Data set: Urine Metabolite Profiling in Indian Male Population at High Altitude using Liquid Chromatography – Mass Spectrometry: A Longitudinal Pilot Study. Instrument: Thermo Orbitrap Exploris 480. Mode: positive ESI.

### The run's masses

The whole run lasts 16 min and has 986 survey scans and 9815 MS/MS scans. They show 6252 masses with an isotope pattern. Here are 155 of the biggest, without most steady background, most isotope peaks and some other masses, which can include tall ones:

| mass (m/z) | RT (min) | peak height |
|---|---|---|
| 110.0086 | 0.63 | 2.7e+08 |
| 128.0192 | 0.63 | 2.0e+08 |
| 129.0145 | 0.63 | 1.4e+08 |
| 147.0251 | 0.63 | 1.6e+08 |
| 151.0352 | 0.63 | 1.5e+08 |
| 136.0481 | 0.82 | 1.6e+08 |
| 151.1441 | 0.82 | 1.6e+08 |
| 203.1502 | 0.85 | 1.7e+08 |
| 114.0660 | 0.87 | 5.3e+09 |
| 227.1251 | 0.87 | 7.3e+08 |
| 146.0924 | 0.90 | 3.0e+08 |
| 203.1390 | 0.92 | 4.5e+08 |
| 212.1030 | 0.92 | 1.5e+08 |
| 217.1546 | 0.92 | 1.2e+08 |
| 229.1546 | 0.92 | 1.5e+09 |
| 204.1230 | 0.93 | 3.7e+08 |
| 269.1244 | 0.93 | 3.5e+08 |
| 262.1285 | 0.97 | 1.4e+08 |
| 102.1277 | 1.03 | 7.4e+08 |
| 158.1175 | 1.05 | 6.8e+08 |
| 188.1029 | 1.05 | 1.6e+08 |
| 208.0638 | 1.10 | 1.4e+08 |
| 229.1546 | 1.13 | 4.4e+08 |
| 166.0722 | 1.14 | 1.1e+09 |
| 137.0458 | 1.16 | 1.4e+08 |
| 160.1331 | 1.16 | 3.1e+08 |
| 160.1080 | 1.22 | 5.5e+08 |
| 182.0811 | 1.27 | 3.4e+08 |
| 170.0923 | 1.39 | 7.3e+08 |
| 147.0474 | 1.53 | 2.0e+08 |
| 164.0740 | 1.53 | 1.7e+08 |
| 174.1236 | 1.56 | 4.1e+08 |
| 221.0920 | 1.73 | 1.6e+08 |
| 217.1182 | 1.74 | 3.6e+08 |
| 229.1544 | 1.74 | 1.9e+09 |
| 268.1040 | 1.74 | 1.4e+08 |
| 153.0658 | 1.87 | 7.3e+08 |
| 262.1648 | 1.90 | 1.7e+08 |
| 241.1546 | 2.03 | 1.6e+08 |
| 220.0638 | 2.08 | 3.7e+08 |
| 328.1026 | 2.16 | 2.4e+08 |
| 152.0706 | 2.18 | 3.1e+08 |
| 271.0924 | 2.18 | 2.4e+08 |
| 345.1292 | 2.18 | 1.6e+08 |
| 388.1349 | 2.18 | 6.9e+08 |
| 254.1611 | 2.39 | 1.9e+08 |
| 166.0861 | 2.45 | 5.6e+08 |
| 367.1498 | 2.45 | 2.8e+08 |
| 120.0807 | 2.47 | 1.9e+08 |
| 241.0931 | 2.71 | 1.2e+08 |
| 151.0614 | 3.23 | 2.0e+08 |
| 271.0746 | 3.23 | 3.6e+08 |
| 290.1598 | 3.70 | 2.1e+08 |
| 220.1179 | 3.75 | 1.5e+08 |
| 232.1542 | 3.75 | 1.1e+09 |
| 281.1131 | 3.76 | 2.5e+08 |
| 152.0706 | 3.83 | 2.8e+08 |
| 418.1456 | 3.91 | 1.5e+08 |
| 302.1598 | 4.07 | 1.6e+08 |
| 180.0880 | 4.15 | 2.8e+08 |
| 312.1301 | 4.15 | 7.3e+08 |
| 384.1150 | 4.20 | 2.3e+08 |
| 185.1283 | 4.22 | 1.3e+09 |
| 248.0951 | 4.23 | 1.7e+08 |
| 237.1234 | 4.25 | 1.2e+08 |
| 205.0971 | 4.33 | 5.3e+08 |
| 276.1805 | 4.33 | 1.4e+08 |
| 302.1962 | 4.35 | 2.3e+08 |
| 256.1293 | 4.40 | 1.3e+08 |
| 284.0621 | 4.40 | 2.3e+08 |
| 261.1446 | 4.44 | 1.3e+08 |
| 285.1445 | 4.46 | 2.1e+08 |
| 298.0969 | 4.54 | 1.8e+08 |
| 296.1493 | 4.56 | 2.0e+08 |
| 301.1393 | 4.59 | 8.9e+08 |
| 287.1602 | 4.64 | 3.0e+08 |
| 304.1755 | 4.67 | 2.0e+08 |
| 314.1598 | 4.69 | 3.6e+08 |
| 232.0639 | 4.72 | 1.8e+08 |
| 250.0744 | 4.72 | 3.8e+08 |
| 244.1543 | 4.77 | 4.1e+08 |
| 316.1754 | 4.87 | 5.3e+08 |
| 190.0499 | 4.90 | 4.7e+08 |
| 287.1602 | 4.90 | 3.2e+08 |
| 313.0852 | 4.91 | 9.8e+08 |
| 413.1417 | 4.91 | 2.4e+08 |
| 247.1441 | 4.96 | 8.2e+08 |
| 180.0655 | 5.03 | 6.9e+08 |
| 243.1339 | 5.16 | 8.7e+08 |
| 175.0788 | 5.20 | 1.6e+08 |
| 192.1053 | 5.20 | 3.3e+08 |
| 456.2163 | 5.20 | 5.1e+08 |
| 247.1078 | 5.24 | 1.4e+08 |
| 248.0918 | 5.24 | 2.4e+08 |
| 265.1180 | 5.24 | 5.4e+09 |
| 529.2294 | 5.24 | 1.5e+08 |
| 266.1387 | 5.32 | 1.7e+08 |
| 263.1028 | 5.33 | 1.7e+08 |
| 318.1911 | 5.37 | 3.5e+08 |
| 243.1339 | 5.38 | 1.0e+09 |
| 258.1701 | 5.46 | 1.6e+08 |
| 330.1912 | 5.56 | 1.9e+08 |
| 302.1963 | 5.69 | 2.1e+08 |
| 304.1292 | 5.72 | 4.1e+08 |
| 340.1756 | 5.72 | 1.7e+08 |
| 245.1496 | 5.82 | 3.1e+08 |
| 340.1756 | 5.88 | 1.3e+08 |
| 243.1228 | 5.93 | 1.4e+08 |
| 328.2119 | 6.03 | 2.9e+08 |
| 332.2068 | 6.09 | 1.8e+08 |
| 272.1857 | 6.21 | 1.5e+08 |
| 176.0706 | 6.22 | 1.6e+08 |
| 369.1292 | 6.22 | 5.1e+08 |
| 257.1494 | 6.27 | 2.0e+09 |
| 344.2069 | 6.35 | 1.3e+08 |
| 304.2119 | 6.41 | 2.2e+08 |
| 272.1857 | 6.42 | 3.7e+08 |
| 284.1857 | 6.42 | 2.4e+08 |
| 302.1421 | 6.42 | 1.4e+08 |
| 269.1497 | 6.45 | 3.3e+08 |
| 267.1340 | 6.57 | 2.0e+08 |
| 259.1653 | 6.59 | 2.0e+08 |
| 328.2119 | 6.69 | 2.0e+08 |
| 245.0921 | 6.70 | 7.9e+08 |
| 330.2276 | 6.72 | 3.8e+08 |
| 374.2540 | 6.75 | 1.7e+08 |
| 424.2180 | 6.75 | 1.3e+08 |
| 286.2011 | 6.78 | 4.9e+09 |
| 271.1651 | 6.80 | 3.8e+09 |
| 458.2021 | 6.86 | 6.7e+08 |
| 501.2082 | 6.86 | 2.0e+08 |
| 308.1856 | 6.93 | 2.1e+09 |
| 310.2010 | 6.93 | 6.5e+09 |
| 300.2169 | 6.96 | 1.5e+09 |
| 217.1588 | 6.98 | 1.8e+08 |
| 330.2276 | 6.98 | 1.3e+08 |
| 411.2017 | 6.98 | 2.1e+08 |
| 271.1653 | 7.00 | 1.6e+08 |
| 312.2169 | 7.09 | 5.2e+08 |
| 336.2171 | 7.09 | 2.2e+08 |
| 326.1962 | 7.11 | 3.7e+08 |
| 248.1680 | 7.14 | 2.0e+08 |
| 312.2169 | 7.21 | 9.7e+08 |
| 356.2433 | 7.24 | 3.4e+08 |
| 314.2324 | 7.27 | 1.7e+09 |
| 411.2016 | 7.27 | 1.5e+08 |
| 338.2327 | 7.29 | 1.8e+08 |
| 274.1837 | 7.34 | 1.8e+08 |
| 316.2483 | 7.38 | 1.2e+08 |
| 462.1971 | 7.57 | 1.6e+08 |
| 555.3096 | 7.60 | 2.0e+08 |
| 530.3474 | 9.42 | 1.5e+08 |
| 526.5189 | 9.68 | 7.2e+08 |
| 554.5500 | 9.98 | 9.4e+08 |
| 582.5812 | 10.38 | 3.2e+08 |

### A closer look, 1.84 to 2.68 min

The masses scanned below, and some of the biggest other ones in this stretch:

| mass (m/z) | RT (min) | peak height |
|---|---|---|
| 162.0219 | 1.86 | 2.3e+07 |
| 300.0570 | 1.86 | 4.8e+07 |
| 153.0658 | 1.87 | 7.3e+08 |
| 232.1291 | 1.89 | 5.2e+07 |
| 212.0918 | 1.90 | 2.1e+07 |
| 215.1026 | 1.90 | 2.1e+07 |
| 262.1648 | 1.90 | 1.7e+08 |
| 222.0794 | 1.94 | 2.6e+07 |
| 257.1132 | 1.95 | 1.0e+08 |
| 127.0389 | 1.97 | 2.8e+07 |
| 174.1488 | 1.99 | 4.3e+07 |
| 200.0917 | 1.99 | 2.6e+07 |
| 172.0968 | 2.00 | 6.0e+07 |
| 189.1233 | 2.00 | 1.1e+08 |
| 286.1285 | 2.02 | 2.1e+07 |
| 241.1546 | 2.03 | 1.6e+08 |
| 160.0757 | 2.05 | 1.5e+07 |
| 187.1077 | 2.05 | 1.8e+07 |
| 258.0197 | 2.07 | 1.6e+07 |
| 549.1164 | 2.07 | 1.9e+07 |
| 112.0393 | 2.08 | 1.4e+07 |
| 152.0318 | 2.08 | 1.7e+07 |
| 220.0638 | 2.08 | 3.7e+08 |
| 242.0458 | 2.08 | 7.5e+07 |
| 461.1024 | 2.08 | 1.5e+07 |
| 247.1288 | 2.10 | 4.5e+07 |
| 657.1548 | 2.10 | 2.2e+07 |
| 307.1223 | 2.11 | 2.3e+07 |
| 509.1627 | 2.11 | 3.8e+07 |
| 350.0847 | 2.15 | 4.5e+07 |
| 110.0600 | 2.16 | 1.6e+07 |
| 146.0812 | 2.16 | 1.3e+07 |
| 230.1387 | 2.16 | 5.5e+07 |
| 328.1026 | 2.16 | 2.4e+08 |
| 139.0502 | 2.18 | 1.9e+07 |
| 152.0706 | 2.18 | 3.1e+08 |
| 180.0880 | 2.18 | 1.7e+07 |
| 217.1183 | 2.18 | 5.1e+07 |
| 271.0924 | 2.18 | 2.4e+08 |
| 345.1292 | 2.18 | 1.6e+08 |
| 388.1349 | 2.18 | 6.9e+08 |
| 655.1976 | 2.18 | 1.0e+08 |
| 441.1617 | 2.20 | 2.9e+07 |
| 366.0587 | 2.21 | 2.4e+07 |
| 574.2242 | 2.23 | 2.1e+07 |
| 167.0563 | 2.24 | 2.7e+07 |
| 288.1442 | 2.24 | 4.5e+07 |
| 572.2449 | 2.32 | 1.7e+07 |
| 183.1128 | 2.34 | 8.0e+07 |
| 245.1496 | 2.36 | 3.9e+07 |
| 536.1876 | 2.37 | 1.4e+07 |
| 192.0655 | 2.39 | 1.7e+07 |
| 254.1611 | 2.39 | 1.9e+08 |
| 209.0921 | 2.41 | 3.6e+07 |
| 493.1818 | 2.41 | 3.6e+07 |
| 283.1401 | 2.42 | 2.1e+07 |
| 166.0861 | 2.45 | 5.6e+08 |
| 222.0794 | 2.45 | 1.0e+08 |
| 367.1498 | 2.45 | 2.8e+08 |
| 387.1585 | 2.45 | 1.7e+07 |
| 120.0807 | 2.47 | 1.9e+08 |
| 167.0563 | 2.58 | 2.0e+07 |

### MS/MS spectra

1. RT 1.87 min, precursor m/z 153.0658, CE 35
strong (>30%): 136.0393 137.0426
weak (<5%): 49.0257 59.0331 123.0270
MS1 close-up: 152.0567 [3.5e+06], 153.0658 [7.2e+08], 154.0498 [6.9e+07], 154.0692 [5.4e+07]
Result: C7H9N2O2+; most likely C7H8N2O2 as [M+H]+. No structure assigned. (p = 0.94).
Possible structures for C7H8N2O2 [M+H]+ (probability):
N1-Methyl-4-pyridone-3-carboxamide, Cn1ccc(=O)c(C(N)=O)c1: 0.22
none of these: 0.78
Fragment ions:
136.0393 C7H6NO2+ loss of NH3

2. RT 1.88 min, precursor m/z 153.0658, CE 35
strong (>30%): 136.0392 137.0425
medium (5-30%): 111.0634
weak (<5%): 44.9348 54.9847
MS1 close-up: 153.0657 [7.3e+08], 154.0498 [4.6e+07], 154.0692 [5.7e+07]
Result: C7H9N2O2+; most likely C7H8N2O2 as [M+H]+. No structure assigned. (p = 0.94).
Possible structures for C7H8N2O2 [M+H]+ (probability):
N1-Methyl-4-pyridone-3-carboxamide, Cn1ccc(=O)c(C(N)=O)c1: 0.22
none of these: 0.78
Fragment ions:
136.0392 C7H6NO2+ loss of NH3

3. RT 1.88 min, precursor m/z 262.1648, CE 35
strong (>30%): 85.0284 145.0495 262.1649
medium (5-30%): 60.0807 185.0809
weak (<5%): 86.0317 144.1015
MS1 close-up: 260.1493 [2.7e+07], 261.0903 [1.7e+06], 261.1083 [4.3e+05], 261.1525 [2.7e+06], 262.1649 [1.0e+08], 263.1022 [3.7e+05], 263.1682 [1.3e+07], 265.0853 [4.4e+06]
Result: Fragments are those of a acylcarnitine. Mass fits CAR 5:0;O, C12H23NO5, as [M+H]+.
Fragment ions:
262.1649 C12H24NO5+ precursor
185.0809 C9H13O4+
145.0495 C6H9O4+
85.0284 C4H5O2+
60.0807 C3H10N+

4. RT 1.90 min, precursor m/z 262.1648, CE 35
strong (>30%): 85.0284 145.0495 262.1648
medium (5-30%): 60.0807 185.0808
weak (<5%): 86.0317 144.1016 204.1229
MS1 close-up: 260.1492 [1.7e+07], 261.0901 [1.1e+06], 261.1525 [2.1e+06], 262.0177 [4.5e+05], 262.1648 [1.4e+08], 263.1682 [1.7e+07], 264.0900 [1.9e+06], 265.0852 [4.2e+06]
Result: Fragments are those of a acylcarnitine. Mass fits CAR 5:0;O, C12H23NO5, as [M+H]+. The places of the oxygens and of any double bond are not determined.
Fragment ions:
262.1648 C12H24NO5+ precursor
185.0808 C9H13O4+
145.0495 C6H9O4+
85.0284 C4H5O2+
60.0807 C3H10N+

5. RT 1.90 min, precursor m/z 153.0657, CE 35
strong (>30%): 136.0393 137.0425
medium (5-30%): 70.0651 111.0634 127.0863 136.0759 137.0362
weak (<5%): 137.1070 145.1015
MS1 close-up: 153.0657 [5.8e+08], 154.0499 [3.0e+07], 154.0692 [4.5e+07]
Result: C7H9N2O2+; most likely C7H8N2O2 as [M+H]+. No structure assigned. (p = 0.95).
Possible structures for C7H8N2O2 [M+H]+ (probability):
N1-Methyl-4-pyridone-3-carboxamide, Cn1ccc(=O)c(C(N)=O)c1: 0.22
none of these: 0.78
Fragment ions:
136.0393 C7H6NO2+ loss of NH3
70.0651 C4H8N+ loss of C3HNO2

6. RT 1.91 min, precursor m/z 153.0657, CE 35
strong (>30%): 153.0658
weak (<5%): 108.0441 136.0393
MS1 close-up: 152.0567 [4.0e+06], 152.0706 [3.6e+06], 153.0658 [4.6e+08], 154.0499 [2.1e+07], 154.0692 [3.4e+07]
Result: C7H9N2O2+; most likely C7H8N2O2 as [M+H]+. No structure assigned. (p = 0.95).
Possible structures for C7H8N2O2 [M+H]+ (probability):
N1-Methyl-4-pyridone-3-carboxamide, Cn1ccc(=O)c(C(N)=O)c1: 0.18
N1-Methyl-2-pyridone-5-carboxamide, Cn1cc(C(N)=O)ccc1=O: 0.04
none of these: 0.78
Fragment ions:
153.0658 C7H9N2O2+ precursor
136.0393 C7H6NO2+ loss of NH3
108.0441 C6H6NO+ loss of CH3NO

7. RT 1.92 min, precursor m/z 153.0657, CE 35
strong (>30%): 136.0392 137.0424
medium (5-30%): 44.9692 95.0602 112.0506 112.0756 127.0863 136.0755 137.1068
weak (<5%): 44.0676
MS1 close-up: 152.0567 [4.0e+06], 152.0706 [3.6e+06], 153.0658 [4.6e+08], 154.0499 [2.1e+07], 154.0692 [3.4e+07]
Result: C7H9N2O2+; most likely C7H8N2O2 as [M+H]+. No structure assigned. (p = 0.93).
Possible structures for C7H8N2O2 [M+H]+ (probability):
N1-Methyl-4-pyridone-3-carboxamide, Cn1ccc(=O)c(C(N)=O)c1: 0.22
none of these: 0.78
Fragment ions:
136.0392 C7H6NO2+ loss of NH3
95.0602 C5H7N2+ loss of C2H2O2

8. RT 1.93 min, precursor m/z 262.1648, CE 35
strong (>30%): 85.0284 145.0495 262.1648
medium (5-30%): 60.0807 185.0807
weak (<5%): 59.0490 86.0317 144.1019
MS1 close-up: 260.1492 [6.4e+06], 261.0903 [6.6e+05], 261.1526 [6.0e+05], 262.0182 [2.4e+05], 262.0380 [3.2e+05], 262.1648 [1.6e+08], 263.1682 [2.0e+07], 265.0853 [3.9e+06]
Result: [M+H]+ of CAR 5:0;O, C12H23NO5 (rule-based lipid annotation). The places of the oxygens and of any double bond are not determined.
Fragment ions:
262.1648 C12H24NO5+ precursor
185.0807 C9H13O4+
145.0495 C6H9O4+
85.0284 C4H5O2+
60.0807 C3H10N+

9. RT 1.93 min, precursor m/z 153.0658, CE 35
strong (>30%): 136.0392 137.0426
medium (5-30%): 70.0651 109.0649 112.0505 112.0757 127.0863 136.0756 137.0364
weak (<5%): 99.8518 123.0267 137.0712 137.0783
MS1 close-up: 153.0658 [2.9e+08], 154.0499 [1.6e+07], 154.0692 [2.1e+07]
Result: C7H9N2O2+; most likely C7H8N2O2 as [M+H]+. No structure assigned. (p = 0.93).
Possible structures for C7H8N2O2 [M+H]+ (probability):
N1-Methyl-4-pyridone-3-carboxamide, Cn1ccc(=O)c(C(N)=O)c1: 0.22
none of these: 0.78
Fragment ions:
136.0392 C7H6NO2+ loss of NH3
70.0651 C4H8N+ loss of C3HNO2

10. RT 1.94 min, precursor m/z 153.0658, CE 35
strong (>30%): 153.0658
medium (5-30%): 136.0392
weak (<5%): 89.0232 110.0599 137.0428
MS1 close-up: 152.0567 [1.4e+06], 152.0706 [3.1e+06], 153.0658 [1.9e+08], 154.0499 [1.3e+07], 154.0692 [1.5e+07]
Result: C7H9N2O2+; most likely C7H8N2O2 as [M+H]+. No structure assigned. (p = 0.94).
Fragment ions:
153.0658 C7H9N2O2+ precursor
136.0392 C7H6NO2+ loss of NH3
110.0599 C6H8NO+ loss of HNCO

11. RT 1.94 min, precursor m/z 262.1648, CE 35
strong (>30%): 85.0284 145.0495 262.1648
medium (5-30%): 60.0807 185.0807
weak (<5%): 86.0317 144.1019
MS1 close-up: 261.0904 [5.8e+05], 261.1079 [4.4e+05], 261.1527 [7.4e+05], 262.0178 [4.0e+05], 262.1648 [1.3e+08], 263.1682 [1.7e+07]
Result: Fragments are those of a acylcarnitine. Mass fits CAR 5:0;O, C12H23NO5, as [M+H]+.
Fragment ions:
262.1648 C12H24NO5+ precursor
185.0807 C9H13O4+
145.0495 C6H9O4+
85.0284 C4H5O2+
60.0807 C3H10N+

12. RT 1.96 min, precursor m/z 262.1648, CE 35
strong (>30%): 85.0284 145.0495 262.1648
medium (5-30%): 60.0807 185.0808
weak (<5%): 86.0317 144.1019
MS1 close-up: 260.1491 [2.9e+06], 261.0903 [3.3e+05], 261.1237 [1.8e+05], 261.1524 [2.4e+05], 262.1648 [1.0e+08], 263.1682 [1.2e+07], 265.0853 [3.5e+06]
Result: acylcarnitine; CAR 5:0;O; C12H23NO5; [M+H]+.
Fragment ions:
262.1648 C12H24NO5+ precursor
185.0808 C9H13O4+
145.0495 C6H9O4+
85.0284 C4H5O2+
60.0807 C3H10N+

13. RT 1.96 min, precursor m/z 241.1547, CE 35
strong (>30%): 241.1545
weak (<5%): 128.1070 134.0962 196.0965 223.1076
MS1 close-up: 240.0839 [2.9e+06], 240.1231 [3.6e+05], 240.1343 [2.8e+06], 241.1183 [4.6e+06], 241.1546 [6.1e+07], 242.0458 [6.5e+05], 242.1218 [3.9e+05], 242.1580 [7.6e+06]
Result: Ion formula C12H21N2O3+; adduct and structure open. (p = 0.98).
Fragment ions:
241.1545 C12H21N2O3+ precursor
196.0965 C10H14NO3+ loss of C2H7N
134.0962 C9H12N+
128.1070 C7H14NO+

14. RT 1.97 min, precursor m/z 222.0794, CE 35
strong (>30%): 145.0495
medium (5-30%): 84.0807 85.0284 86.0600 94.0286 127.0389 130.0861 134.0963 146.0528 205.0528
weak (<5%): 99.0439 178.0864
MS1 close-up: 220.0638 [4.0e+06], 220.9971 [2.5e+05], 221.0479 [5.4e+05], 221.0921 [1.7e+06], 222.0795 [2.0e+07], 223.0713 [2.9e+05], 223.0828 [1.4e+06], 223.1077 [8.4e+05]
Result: Formula only (level 4): C8H15NO4S, [M+H]+.
Fragment ions:
205.0528 C8H13O4S+ loss of NH3
145.0495 C6H9O4+ loss of C2H7NS
130.0861 C6H12NO2+ loss of C2H4O2S
127.0389 C6H7O3+
99.0439 C5H7O2+
94.0286 C5H4NO+
86.0600 C4H8NO+
85.0284 C4H5O2+
84.0807 C5H10N+

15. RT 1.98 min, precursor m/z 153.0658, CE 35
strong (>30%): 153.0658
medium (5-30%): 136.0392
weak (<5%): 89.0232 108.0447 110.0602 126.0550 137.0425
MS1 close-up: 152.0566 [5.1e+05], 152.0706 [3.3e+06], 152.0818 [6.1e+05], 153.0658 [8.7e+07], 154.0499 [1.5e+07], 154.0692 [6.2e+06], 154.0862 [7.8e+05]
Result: C7H9N2O2+; most likely C7H8N2O2 as [M+H]+. No structure assigned. (p = 0.93).
Fragment ions:
153.0658 C7H9N2O2+ precursor
136.0392 C7H6NO2+ loss of NH3
126.0550 C6H8NO2+ loss of HCN
110.0602 C6H8NO+ loss of HNCO
108.0447 C6H6NO+ loss of CH3NO

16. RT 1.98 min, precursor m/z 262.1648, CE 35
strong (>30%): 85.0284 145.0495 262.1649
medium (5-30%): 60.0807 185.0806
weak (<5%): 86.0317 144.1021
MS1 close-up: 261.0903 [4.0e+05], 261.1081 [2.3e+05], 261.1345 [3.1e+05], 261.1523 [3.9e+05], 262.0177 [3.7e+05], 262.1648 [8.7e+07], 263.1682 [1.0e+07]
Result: CAR 5:0;O, C12H23NO5, [M+H]+; acylcarnitine by its class-specific fragments.
Fragment ions:
262.1649 C12H24NO5+ precursor
185.0806 C9H13O4+
145.0495 C6H9O4+
85.0284 C4H5O2+
60.0807 C3H10N+

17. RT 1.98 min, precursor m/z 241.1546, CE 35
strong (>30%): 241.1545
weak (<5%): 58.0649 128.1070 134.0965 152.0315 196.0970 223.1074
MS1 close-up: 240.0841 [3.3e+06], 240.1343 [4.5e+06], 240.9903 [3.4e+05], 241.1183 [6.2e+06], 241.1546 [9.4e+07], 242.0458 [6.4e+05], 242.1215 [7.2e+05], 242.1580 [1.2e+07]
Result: Ion formula C12H21N2O3+; adduct and structure open. (p = 0.98).
Fragment ions:
241.1545 C12H21N2O3+ precursor
196.0970 C10H14NO3+ loss of C2H7N
134.0965 C9H12N+
128.1070 C7H14NO+
58.0649 C3H8N+

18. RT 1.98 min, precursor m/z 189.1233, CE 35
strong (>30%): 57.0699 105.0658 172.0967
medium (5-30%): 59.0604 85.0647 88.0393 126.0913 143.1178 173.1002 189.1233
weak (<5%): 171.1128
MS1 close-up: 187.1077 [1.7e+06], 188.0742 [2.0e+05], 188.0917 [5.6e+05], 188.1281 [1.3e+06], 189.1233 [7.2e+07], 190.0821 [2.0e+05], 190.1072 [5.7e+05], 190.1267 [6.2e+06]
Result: C8H17N2O3+; most likely C8H16N2O3 as [M+H]+. No structure assigned. (p = 0.99). Class: Carboxylic acids and derivatives.
Possible structures for C8H16N2O3 [M+H]+ (probability):
2-amino-3-(3-methylbutanoylamino)propanoic acid, CC(C)CC(=O)NCC(N)C(=O)O: 0.16
none of these: 0.84
Fragment ions:
189.1233 C8H17N2O3+ precursor
172.0967 C8H14NO3+ loss of NH3
171.1128 C8H15N2O2+ loss of H2O
143.1178 C7H15N2O+ loss of CH2O2
126.0913 C7H12NO+ loss of CH5NO2
105.0658 C3H9N2O2+ loss of C5H8O
88.0393 C3H6NO2+
85.0647 C5H9O+
59.0604 C2H7N2+
57.0699 C4H9+

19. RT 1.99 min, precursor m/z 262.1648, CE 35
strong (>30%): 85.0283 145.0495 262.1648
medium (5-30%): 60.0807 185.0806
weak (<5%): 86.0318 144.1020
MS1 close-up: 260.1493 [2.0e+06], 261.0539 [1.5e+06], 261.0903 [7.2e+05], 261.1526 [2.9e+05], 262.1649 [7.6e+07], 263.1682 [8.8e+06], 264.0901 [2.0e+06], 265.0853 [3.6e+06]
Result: acylcarnitine; CAR 5:0;O; C12H23NO5; [M+H]+. The places of the oxygens and of any double bond are not determined.
Fragment ions:
262.1648 C12H24NO5+ precursor
185.0806 C9H13O4+
145.0495 C6H9O4+
85.0283 C4H5O2+
60.0807 C3H10N+

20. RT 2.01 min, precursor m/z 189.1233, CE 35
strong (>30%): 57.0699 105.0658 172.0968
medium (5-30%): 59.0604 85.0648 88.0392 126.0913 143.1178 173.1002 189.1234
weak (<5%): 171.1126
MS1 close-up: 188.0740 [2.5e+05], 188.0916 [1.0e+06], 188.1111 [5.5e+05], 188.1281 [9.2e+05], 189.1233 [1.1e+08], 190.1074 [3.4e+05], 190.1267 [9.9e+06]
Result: C8H17N2O3+; most likely C8H16N2O3 as [M+H]+. No structure assigned. (p = 0.99). Class: Carboxylic acids and derivatives.
Possible structures for C8H16N2O3 [M+H]+ (probability):
2-amino-3-(3-methylbutanoylamino)propanoic acid, CC(C)CC(=O)NCC(N)C(=O)O: 0.16
none of these: 0.84
Fragment ions:
189.1234 C8H17N2O3+ precursor
172.0968 C8H14NO3+ loss of NH3
171.1126 C8H15N2O2+ loss of H2O
143.1178 C7H15N2O+ loss of CH2O2
126.0913 C7H12NO+ loss of CH5NO2
105.0658 C3H9N2O2+ loss of C5H8O
88.0392 C3H6NO2+
85.0648 C5H9O+
59.0604 C2H7N2+
57.0699 C4H9+

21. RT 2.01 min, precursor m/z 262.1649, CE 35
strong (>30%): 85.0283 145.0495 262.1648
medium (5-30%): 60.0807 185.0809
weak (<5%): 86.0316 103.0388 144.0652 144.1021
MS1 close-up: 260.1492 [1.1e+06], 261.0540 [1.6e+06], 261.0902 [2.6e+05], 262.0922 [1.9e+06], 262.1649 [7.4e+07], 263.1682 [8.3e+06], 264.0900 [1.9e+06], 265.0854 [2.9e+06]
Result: acylcarnitine; CAR 5:0;O; C12H23NO5; [M+H]+.
Fragment ions:
262.1648 C12H24NO5+ precursor
185.0809 C9H13O4+
145.0495 C6H9O4+
85.0283 C4H5O2+
60.0807 C3H10N+

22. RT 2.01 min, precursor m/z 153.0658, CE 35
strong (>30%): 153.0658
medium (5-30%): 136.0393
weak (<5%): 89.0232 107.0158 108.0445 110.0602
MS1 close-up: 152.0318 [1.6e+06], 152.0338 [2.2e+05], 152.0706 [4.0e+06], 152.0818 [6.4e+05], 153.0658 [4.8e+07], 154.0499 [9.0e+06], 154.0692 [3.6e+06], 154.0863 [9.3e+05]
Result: C7H9N2O2+; most likely C7H8N2O2 as [M+H]+. No structure assigned. (p = 0.85).
Possible structures for C7H8N2O2 [M+H]+ (probability):
N1-Methyl-4-pyridone-3-carboxamide, Cn1ccc(=O)c(C(N)=O)c1: 0.36
none of these: 0.64
Fragment ions:
153.0658 C7H9N2O2+ precursor
136.0393 C7H6NO2+ loss of NH3
110.0602 C6H8NO+ loss of HNCO
108.0445 C6H6NO+ loss of CH3NO

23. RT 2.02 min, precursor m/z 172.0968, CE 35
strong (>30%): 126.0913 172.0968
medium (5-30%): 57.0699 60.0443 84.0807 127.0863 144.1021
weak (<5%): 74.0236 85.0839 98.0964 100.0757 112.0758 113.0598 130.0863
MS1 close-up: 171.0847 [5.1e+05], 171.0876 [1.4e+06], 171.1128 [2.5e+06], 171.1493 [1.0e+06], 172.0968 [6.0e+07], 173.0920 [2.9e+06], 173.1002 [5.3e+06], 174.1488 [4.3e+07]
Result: Appears at about the same time as scan 18, and the two masses fit one molecule, C8H16N2O3, as [M+H]+ there and [M+H-NH3]+ here. So this ion is probably C8H14NO3+.
Fragment ions:
172.0968 C8H14NO3+ precursor
144.1021 C7H14NO2+ loss of CO
130.0863 C6H12NO2+ loss of C2H2O
126.0913 C7H12NO+ loss of CH2O2
113.0598 C6H9O2+ loss of C2H5NO
112.0758 C6H10NO+ loss of C2H4O2
100.0757 C5H10NO+ loss of C3H4O2
98.0964 C6H12N+ loss of C2H2O3
84.0807 C5H10N+ loss of C3H4O3
74.0236 C2H4NO2+ loss of C6H10O
60.0443 C2H6NO+
57.0699 C4H9+

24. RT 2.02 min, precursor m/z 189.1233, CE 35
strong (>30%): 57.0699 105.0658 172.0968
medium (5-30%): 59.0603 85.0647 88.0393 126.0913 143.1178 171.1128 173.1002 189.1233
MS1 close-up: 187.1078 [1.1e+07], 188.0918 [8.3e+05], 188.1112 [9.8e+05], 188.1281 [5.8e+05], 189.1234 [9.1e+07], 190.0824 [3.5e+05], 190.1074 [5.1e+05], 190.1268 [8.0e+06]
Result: C8H17N2O3+; most likely C8H16N2O3 as [M+H]+. No structure assigned. (p = 0.99). Class: Carboxylic acids and derivatives.
Possible structures for C8H16N2O3 [M+H]+ (probability):
2-amino-3-(3-methylbutanoylamino)propanoic acid, CC(C)CC(=O)NCC(N)C(=O)O: 0.16
none of these: 0.84
Fragment ions:
189.1233 C8H17N2O3+ precursor
172.0968 C8H14NO3+ loss of NH3
171.1128 C8H15N2O2+ loss of H2O
143.1178 C7H15N2O+ loss of CH2O2
126.0913 C7H12NO+ loss of CH5NO2
105.0658 C3H9N2O2+ loss of C5H8O
88.0393 C3H6NO2+
85.0647 C5H9O+
59.0603 C2H7N2+
57.0699 C4H9+

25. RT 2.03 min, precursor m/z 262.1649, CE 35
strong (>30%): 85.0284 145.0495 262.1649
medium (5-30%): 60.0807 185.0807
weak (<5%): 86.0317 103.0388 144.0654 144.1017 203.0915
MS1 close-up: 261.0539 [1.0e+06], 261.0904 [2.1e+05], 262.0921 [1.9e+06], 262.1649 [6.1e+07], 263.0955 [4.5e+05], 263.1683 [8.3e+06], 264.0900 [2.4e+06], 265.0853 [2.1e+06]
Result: acylcarnitine; CAR 5:0;O; C12H23NO5; [M+H]+.
Fragment ions:
262.1649 C12H24NO5+ precursor
185.0807 C9H13O4+
145.0495 C6H9O4+
144.1017 C7H14NO2+
85.0284 C4H5O2+
60.0807 C3H10N+

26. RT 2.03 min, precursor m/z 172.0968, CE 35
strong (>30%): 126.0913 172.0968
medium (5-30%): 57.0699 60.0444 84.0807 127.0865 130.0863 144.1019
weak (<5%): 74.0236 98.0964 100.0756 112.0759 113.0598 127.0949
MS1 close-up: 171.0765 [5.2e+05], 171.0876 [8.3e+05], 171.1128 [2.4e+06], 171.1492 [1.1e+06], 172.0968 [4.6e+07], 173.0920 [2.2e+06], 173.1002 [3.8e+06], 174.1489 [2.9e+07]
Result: Comes out with scan 18, and together they fit one molecule, C8H16N2O3, as [M+H]+ there and [M+H-NH3]+ here. The ion is then C8H14NO3+.
Fragment ions:
172.0968 C8H14NO3+ precursor
144.1019 C7H14NO2+ loss of CO
130.0863 C6H12NO2+ loss of C2H2O
126.0913 C7H12NO+ loss of CH2O2
113.0598 C6H9O2+ loss of C2H5NO
112.0759 C6H10NO+ loss of C2H4O2
100.0756 C5H10NO+ loss of C3H4O2
98.0964 C6H12N+ loss of C2H2O3
84.0807 C5H10N+ loss of C3H4O3
74.0236 C2H4NO2+ loss of C6H10O
60.0444 C2H6NO+
57.0699 C4H9+

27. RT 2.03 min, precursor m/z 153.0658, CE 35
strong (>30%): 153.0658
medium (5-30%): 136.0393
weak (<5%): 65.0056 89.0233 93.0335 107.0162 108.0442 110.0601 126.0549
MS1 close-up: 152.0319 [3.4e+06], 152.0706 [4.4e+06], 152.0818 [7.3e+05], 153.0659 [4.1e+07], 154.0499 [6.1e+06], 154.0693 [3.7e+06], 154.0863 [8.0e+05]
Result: C7H9N2O2+; most likely C7H8N2O2 as [M+H]+. No structure assigned. (p = 1.00).
Possible structures for C7H8N2O2 [M+H]+ (probability):
N1-Methyl-2-pyridone-5-carboxamide, Cn1cc(C(N)=O)ccc1=O: 0.34
5-amino-2-hydroxybenzamide, NC(=O)c1cc(N)ccc1O: 0.12
N1-Methyl-4-pyridone-3-carboxamide, Cn1ccc(=O)c(C(N)=O)c1: 0.05
none of these: 0.49
Fragment ions:
153.0658 C7H9N2O2+ precursor
136.0393 C7H6NO2+ loss of NH3
126.0549 C6H8NO2+ loss of HCN
110.0601 C6H8NO+ loss of HNCO
108.0442 C6H6NO+ loss of CH3NO
93.0335 C6H5O+ loss of CH4N2O

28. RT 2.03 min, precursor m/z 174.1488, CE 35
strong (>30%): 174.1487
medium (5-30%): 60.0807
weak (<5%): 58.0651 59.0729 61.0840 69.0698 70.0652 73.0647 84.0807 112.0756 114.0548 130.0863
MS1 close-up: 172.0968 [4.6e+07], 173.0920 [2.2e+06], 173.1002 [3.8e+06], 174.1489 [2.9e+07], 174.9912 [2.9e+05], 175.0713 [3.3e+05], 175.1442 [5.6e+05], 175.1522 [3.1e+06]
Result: Ion formula C9H20NO2+; adduct and structure open. (p = 1.00). Class: Carboxylic acids and derivatives.
Fragment ions:
174.1487 C9H20NO2+ precursor
130.0863 C6H12NO2+ loss of C3H8
112.0756 C6H10NO+
84.0807 C5H10N+ loss of C4H10O2
73.0647 C4H9O+
69.0698 C5H9+
60.0807 C3H10N+
58.0651 C3H8N+

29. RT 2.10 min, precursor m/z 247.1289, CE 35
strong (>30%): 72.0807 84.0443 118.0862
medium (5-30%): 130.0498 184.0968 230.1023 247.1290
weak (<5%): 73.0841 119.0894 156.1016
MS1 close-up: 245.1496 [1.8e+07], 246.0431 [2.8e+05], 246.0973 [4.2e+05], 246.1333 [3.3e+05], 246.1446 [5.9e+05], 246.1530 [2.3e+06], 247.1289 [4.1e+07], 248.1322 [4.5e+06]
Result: [M+H]+ of C10H18N2O5, probably gamma-glutamylvaline, CC(C)C(NC(=O)CCC(N)C(=O)O)C(=O)O. (p = 0.71). Class: Carboxylic acids and derivatives.
Possible structures for C10H18N2O5 [M+H]+ (probability):
gamma-glutamylvaline, CC(C)C(NC(=O)CCC(N)C(=O)O)C(=O)O: 0.71
2-amino-5-[[(1S)-1-carboxybutyl]amino]-5-oxopentanoic acid, CCCC(NC(=O)CCC(N)C(=O)O)C(=O)O: 0.04
none of these: 0.25
Fragment ions:
247.1290 C10H19N2O5+ precursor
230.1023 C10H16NO5+ loss of NH3
184.0968 C9H14NO3+ loss of CH5NO2
130.0498 C5H8NO3+
118.0862 C5H12NO2+
84.0443 C4H6NO+
72.0807 C4H10N+ valine immonium

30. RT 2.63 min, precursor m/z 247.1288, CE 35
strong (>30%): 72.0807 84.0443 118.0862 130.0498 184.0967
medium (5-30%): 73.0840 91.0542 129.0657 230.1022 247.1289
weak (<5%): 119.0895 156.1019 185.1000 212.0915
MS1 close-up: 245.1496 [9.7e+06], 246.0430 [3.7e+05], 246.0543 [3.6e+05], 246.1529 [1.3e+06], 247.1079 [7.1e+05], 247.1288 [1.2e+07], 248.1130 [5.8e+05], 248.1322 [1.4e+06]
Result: [M+H]+ of C10H18N2O5; best candidate, uncertain: gamma-glutamylvaline, CC(C)C(NC(=O)CCC(N)C(=O)O)C(=O)O. (p = 0.69). Class: Carboxylic acids and derivatives.
Possible structures for C10H18N2O5 [M+H]+ (probability):
gamma-glutamylvaline, CC(C)C(NC(=O)CCC(N)C(=O)O)C(=O)O: 0.69
2-amino-5-[[(1S)-1-carboxybutyl]amino]-5-oxopentanoic acid, CCCC(NC(=O)CCC(N)C(=O)O)C(=O)O: 0.04
none of these: 0.27
Fragment ions:
247.1289 C10H19N2O5+ precursor
230.1022 C10H16NO5+ loss of NH3
184.0967 C9H14NO3+ loss of CH5NO2
130.0498 C5H8NO3+
129.0657 C5H9N2O2+
118.0862 C5H12NO2+
91.0542 C7H7+
84.0443 C4H6NO+
72.0807 C4H10N+

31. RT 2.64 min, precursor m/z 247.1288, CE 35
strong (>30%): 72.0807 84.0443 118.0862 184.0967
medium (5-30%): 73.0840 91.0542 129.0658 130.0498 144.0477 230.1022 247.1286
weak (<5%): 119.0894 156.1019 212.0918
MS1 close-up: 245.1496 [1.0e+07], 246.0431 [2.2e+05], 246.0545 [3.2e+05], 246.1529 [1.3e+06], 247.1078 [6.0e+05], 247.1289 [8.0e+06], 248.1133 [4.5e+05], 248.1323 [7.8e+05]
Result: [M+H]+ of C10H18N2O5; best candidate, uncertain: gamma-glutamylvaline, CC(C)C(NC(=O)CCC(N)C(=O)O)C(=O)O. (p = 0.68). Class: Carboxylic acids and derivatives.
Possible structures for C10H18N2O5 [M+H]+ (probability):
gamma-glutamylvaline, CC(C)C(NC(=O)CCC(N)C(=O)O)C(=O)O: 0.68
2-amino-5-[[(1S)-1-carboxybutyl]amino]-5-oxopentanoic acid, CCCC(NC(=O)CCC(N)C(=O)O)C(=O)O: 0.04
none of these: 0.28
Fragment ions:
247.1286 C10H19N2O5+ precursor
230.1022 C10H16NO5+ loss of NH3
212.0918 C10H14NO4+ loss of H2O + NH3
184.0967 C9H14NO3+ loss of CH5NO2
130.0498 C5H8NO3+
129.0658 C5H9N2O2+
118.0862 C5H12NO2+
91.0542 C7H7+
84.0443 C4H6NO+
72.0807 C4H10N+

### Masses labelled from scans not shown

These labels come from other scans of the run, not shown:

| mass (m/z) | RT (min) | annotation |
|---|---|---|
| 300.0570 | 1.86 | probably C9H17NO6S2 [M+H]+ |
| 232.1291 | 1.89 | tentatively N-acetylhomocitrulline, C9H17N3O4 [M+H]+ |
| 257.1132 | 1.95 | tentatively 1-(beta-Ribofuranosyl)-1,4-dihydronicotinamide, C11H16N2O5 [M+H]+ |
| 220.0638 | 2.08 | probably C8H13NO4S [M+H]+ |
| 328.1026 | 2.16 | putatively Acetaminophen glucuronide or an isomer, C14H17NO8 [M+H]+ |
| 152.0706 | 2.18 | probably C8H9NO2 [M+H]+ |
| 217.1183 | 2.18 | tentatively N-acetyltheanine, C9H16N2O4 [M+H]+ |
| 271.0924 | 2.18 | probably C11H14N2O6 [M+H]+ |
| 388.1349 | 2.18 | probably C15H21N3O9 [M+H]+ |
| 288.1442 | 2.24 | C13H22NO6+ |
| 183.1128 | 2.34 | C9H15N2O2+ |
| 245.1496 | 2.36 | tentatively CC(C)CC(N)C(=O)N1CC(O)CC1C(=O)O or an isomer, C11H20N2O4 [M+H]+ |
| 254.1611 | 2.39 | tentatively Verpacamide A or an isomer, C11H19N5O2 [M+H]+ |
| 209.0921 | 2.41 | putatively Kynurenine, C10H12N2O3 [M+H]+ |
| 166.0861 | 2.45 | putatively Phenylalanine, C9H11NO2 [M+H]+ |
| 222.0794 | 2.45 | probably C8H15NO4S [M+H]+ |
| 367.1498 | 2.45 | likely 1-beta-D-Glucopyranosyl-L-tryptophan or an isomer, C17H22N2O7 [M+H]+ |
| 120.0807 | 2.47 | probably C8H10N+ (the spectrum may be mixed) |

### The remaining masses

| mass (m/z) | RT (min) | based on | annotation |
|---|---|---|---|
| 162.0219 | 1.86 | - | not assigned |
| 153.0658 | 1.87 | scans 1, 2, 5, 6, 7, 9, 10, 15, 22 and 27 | probably C7H8N2O2 [M+H]+ |
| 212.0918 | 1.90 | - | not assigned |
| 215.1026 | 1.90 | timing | probably [M+H-NH3]+ of the molecule that gives 232.1291 (tentatively N-acetylhomocitrulline) |
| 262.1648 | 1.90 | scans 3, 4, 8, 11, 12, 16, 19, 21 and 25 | CAR 5:0;O, C12H23NO5 [M+H]+ |
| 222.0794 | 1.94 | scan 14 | probably C8H15NO4S [M+H]+ |
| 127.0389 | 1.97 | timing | probably an in-source fragment of the molecule that gives 222.0794 (C8H15NO4S) |
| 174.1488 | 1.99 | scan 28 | C9H20NO2+ |
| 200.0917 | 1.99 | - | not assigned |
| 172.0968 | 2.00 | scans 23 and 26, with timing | probably [M+H-NH3]+ of the molecule that gives 189.1233 (C8H16N2O3) |
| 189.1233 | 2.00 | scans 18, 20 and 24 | probably C8H16N2O3 [M+H]+ |
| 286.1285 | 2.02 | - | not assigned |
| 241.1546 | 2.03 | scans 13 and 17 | C12H21N2O3+ |
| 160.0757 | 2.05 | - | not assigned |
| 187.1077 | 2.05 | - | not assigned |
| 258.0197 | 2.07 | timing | probably [M+K]+ of the molecule that gives 220.0638 (C8H13NO4S) |
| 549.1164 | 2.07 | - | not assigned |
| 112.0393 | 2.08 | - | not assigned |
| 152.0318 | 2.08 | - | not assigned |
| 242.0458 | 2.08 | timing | probably [M+Na]+ of the molecule that gives 220.0638 (C8H13NO4S) |
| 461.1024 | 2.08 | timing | probably [2M+Na]+ of the molecule that gives 220.0638 (C8H13NO4S) |
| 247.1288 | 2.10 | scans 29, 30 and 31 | likely gamma-glutamylvaline, C10H18N2O5 [M+H]+ |
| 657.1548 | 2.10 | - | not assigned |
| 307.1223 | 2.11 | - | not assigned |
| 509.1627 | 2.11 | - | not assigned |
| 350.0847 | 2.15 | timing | probably [M+Na]+ of the molecule that gives 328.1026 (putatively Acetaminophen glucuronide or an isomer) |
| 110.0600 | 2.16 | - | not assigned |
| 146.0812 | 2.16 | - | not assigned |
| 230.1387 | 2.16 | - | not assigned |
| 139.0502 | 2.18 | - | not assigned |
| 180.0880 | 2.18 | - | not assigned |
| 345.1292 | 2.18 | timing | probably [M+NH4]+ of the molecule that gives 328.1026 (putatively Acetaminophen glucuronide or an isomer) |
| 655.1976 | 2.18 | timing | probably [2M+H]+ of the molecule that gives 328.1026 (putatively Acetaminophen glucuronide or an isomer) |
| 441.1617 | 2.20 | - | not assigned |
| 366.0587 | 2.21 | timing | probably [M+K]+ of the molecule that gives 328.1026 (putatively Acetaminophen glucuronide or an isomer) |
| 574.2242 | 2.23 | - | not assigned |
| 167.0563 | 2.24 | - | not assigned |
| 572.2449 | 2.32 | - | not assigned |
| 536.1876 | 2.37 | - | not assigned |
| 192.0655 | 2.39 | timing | probably [M+H-NH3]+ of the molecule that gives 209.0921 (putatively Kynurenine) |
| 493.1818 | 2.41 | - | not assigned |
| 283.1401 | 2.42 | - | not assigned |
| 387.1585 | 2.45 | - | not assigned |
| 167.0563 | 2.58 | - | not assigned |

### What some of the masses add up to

- At 1.89 min, 2 masses probably come from one molecule, tentatively N-acetylhomocitrulline (C9H17N3O4): 232.1291 [M+H]+ and 215.1026 [M+H-NH3]+.
- At 1.94 min, 2 masses probably come from one molecule, C8H15NO4S: 222.0794 [M+H]+ and 127.0389 fragment.
- At 2.00 min, 2 masses probably come from one molecule, C8H16N2O3: 189.1233 [M+H]+ and 172.0968 [M+H-NH3]+.
- At 2.08 min, 4 masses probably come from one molecule, C8H13NO4S: 220.0638 [M+H]+, 242.0458 [M+Na]+, 258.0197 [M+K]+ and 461.1024 [2M+Na]+.
- At 2.16 min, 5 masses probably come from one molecule, putatively Acetaminophen glucuronide or an isomer (C14H17NO8): 328.1026 [M+H]+, 350.0847 [M+Na]+, 345.1292 [M+NH4]+, 366.0587 [M+K]+ and 655.1976 [2M+H]+.
- At 2.41 min, 2 masses probably come from one molecule, putatively Kynurenine (C10H12N2O3): 209.0921 [M+H]+ and 192.0655 [M+H-NH3]+.